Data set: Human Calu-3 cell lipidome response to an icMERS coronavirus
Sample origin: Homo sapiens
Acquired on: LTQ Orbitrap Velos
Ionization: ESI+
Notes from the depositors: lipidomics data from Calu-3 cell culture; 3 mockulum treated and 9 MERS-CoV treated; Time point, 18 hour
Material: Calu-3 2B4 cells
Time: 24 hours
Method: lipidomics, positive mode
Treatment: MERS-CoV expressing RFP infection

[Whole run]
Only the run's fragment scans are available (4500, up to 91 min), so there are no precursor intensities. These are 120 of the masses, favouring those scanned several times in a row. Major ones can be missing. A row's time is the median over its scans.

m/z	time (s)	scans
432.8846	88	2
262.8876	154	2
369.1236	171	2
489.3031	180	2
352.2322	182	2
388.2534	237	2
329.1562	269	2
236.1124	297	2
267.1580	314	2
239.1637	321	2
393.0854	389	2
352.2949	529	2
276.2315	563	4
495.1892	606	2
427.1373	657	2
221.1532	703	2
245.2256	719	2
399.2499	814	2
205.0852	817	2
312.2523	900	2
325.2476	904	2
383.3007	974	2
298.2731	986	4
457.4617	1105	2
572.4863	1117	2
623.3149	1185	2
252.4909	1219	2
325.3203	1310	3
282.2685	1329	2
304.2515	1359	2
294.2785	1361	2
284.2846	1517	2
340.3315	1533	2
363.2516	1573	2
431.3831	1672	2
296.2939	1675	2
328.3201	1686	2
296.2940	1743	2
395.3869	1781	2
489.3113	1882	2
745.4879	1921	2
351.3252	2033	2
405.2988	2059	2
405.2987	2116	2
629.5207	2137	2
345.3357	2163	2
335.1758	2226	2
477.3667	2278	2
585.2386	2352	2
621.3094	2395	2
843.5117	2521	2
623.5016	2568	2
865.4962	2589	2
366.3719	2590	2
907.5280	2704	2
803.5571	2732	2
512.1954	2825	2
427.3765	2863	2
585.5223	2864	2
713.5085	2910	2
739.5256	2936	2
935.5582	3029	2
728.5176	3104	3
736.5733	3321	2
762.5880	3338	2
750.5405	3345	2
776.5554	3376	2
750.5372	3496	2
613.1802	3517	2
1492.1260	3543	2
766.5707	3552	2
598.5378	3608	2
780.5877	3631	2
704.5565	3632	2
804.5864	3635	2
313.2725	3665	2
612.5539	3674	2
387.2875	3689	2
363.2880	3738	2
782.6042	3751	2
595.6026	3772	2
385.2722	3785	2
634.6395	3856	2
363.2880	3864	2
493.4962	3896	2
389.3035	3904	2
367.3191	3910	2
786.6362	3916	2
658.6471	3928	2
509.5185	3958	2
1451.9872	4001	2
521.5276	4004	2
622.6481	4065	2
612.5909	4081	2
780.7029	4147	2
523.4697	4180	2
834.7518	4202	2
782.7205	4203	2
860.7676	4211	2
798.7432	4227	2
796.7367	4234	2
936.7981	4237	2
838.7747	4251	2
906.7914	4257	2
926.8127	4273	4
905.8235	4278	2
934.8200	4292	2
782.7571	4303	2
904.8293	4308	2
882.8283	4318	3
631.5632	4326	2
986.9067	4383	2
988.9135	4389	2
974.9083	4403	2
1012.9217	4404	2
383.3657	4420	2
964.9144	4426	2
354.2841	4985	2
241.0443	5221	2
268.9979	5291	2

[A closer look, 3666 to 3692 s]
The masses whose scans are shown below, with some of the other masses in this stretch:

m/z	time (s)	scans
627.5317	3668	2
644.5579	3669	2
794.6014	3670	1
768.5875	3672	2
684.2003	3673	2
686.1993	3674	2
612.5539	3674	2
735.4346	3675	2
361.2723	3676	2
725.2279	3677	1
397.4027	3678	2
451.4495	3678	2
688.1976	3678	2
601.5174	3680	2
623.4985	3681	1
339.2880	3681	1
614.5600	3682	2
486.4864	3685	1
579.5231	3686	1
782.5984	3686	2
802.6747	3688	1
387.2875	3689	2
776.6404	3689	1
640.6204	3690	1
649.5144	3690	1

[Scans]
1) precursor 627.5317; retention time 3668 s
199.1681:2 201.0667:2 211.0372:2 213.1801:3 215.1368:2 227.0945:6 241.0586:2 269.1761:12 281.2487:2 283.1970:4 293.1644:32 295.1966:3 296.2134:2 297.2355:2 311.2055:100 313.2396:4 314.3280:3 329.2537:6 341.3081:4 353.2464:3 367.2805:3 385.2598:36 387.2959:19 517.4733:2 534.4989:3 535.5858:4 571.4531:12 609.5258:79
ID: Tentative composition C41H71O4+. Much of the strong signal is not assigned to this ion.

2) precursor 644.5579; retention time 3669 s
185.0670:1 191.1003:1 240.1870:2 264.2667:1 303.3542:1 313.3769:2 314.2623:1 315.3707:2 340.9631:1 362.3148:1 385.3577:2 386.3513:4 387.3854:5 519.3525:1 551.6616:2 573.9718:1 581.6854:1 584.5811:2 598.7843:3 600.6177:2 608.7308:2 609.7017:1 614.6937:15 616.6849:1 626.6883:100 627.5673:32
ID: Tentative composition C41H74NO4+. Another ion of the same compound would help confirm this. Much of the strong signal is not assigned to this ion.

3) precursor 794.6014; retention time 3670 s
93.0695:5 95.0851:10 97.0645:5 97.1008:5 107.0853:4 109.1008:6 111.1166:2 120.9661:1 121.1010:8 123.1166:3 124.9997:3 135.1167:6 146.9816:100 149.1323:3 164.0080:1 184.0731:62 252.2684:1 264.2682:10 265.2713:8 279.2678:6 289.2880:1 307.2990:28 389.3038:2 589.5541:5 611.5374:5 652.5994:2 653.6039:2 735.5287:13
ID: A weak lead: PC O-36:2, C44H86NO7P, [M+Na]+. Confidence 0.65.
Assigned peaks:
  93.0695 = C7H9+
  95.0851 = C7H11+
  97.0645 = C6H9O+
  97.1008 = C7H13+
  107.0853 = C8H11+
  109.1008 = C8H13+
  121.1010 = C9H13+
  135.1167 = C10H15+
  146.9816 = C2H5NaO4P+
  264.2682 = C18H34N+
  279.2678 = C19H35O+
  307.2990 = C21H39O+
  735.5287 = C41H77NaO7P+

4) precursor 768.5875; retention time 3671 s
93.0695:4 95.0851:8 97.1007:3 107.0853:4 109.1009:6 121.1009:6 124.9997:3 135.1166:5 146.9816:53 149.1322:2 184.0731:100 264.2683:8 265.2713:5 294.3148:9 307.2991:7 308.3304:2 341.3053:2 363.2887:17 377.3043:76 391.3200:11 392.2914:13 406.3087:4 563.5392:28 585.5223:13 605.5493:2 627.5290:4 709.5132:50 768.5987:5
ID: Tentative composition C44H83NO7P+. This scan alone may not settle the call. Confidence 0.70.
Assigned peaks:
  93.0695 = C7H9+
  95.0851 = C7H11+
  107.0853 = C8H11+
  109.1009 = C8H13+
  121.1009 = C9H13+
  135.1166 = C10H15+
  184.0731 = C5H15NO4P+
  264.2683 = C18H34N+
  294.3148 = C20H40N+
  307.2991 = C21H39O+
  363.2887 = C23H39O3+
  377.3043 = C24H41O3+
  391.3200 = C25H43O3+
  392.2914 = C20H43NO4P+
  563.5392 = C37H71O3+
  585.5223 = C39H69O3+
  709.5132 = C41H74O7P+

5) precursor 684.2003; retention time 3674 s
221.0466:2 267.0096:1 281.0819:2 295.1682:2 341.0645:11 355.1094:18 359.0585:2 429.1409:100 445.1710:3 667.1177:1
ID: Likely siloxane background ion. This scan alone may not settle the call. Confidence 0.93.

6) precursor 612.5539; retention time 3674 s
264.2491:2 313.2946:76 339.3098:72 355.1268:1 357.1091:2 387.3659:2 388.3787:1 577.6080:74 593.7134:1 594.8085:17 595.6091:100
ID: Ion formula C37H74NO5+; adduct and structure open. This scan alone may not settle the call. Much of the strong signal is not assigned to this ion.

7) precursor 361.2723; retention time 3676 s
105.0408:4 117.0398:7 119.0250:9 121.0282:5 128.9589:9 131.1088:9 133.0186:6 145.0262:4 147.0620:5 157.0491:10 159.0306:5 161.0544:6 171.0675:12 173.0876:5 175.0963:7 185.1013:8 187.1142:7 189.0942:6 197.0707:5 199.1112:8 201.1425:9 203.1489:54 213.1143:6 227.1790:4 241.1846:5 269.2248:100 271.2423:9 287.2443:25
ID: Ion formula C23H37O3+; adduct and structure open.

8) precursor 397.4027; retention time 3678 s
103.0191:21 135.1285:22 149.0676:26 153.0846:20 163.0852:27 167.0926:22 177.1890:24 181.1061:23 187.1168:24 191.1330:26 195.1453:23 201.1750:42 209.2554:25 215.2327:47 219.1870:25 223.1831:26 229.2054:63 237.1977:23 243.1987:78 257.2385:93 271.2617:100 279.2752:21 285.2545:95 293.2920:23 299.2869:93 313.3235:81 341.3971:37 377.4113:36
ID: C26H53O2+; most likely C26H52O2 as [M+H]+. No structure assigned. Much of the strong signal is not assigned to this ion.

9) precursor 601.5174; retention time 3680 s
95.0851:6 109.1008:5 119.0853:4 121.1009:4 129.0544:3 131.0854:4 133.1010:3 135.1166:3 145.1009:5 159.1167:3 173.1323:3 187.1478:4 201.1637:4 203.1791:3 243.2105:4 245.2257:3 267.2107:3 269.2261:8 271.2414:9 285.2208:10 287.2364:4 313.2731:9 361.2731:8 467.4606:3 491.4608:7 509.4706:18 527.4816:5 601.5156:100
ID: Tentative composition C39H69O4+. Confidence 0.69.
Assigned peaks:
  95.0851 = C7H11+
  109.1008 = C8H13+
  119.0853 = C9H11+
  121.1009 = C9H13+
  129.0544 = C6H9O3+
  131.0854 = C10H11+
  133.1010 = C10H13+
  135.1166 = C10H15+
  145.1009 = C11H13+
  159.1167 = C12H15+
  173.1323 = C13H17+
  187.1478 = C14H19+
  201.1637 = C15H21+
  203.1791 = C15H23+
  243.2105 = C18H27+
  245.2257 = C18H29+
  267.2107 = C20H27+
  269.2261 = C20H29+
  271.2414 = C20H31+
  285.2208 = C20H29O+
  287.2364 = C20H31O+
  313.2731 = C19H37O3+
  361.2731 = C23H37O3+
  467.4606 = C34H59+
  491.4608 = C36H59+
  509.4706 = C36H61O+
  527.4816 = C36H63O2+
  601.5156 = precursor

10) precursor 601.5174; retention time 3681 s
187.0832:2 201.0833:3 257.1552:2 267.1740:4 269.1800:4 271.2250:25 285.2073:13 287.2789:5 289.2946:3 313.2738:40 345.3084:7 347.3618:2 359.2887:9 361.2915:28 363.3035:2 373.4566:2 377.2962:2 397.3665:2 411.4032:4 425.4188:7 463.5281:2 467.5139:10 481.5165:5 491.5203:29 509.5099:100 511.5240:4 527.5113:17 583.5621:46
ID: Tentative composition C39H69O4+. This scan alone may not settle the call.

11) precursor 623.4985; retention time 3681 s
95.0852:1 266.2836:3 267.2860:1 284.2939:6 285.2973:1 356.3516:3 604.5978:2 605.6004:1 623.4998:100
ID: Tentative composition C39H68NaO4+. Another ion of the same compound would help confirm this.

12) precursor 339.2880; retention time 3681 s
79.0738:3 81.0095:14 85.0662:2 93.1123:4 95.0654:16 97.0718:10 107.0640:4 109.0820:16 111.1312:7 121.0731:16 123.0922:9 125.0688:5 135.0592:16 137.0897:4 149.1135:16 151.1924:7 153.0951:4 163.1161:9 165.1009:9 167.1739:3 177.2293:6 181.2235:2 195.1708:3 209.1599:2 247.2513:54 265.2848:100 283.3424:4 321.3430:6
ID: Tentative composition C21H39O3+. This scan alone may not settle the call.

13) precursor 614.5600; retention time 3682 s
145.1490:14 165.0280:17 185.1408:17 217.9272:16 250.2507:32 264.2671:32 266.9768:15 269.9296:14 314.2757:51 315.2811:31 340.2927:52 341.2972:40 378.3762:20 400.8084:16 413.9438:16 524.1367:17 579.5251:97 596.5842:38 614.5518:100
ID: Tentative composition C37H74NO5+. The selected precursor is its M+2 isotope peak.

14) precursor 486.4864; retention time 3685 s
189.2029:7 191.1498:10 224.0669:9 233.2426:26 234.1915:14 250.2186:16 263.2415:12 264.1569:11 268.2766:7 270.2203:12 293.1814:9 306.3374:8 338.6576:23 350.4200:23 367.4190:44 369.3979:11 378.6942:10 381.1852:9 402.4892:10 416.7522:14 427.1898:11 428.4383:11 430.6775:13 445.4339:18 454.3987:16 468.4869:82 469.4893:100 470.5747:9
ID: Tentative composition C30H64NO3+. This scan alone may not settle the call.

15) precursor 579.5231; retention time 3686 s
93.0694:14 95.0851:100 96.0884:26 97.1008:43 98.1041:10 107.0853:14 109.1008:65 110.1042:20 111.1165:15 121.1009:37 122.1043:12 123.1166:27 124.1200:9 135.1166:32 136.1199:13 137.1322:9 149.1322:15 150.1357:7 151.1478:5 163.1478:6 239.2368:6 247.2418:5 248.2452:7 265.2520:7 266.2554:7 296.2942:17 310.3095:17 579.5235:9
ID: Formula candidates: C39H67N2O+ 0.15. By mass alone: 163.1478 C12H19+, 151.1478 C11H19+, 149.1322 C11H17+, 137.1322 C10H17+, 135.1166 C10H15+, 123.1166 C9H15+, 121.1009 C9H13+, 111.1165 C8H15+, 109.1008 C8H13+, 107.0853 C8H11+, 97.1008 C7H13+, 95.0851 C7H11+, 93.0694 C7H9+.

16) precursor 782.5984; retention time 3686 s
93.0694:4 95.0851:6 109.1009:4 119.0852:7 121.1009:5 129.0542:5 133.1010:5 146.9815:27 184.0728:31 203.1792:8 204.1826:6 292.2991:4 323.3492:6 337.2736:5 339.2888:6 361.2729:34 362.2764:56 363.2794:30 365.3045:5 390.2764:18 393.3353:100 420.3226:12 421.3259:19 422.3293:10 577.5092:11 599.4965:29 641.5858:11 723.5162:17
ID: By mass alone: 119.0852 C9H11+, 95.0851 C7H11+.

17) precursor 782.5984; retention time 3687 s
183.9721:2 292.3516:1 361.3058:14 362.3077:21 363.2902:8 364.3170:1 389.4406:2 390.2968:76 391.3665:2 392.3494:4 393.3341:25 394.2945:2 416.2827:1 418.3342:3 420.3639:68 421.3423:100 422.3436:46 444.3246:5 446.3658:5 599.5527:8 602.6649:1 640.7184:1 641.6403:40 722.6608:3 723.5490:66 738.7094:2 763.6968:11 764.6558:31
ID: Tentative composition C45H83NO7P+. The selected precursor is its M+2 isotope peak.

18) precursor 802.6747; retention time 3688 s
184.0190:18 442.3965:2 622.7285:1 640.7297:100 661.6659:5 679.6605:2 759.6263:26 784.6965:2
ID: Ion formula C46H92NO9+; adduct and structure open. This scan alone may not settle the call. Much of the strong signal is not assigned to this ion.

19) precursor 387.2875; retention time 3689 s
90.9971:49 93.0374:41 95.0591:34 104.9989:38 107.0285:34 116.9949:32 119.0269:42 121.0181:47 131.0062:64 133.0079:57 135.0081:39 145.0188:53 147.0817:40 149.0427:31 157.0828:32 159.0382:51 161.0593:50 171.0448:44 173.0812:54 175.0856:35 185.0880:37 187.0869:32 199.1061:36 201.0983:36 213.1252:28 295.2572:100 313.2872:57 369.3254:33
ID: Ion formula C25H39O3+; adduct and structure open. This scan alone may not settle the call.

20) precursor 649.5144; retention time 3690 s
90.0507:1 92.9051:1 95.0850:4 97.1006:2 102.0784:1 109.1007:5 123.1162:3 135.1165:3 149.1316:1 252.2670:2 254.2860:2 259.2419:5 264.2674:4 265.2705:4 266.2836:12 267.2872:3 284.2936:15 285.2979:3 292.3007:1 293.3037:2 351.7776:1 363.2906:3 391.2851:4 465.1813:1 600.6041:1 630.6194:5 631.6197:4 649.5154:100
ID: By mass alone: 149.1316 C11H17+, 135.1165 C10H15+, 123.1162 C9H15+, 109.1007 C8H13+, 97.1006 C7H13+, 95.0850 C7H11+.

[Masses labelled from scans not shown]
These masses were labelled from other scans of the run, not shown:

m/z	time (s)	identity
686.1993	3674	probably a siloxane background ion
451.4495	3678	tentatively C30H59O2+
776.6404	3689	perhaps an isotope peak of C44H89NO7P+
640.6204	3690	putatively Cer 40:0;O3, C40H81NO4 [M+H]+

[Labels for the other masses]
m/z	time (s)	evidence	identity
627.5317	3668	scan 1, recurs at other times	tentatively C41H71O4+ (the spectrum may be mixed) (perhaps background, or a peak's tail)
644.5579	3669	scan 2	tentatively C41H74NO4+ (the spectrum may be mixed)
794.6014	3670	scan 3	tentatively PC O-36:2, C44H86NO7P [M+Na]+
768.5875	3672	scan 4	tentatively C44H83NO7P+
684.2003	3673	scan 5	probably a siloxane background ion
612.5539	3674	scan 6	probably C37H74NO5+ (the spectrum may be mixed)
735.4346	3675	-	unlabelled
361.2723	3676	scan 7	probably C23H37O3+
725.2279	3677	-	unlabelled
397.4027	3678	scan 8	probably C26H52O2 [M+H]+ (the spectrum may be mixed)
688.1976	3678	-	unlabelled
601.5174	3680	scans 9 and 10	tentatively C39H69O4+
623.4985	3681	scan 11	tentatively C39H68NaO4+
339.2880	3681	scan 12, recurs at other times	tentatively C21H39O3+ (perhaps background, or a peak's tail)
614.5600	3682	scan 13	perhaps an isotope peak of C37H74NO5+
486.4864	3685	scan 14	tentatively C30H64NO3+
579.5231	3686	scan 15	unlabelled
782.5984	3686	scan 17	perhaps an isotope peak of C45H83NO7P+
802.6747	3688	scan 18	probably C46H92NO9+ (the spectrum may be mixed)
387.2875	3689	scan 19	probably C25H39O3+
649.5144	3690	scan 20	unlabelled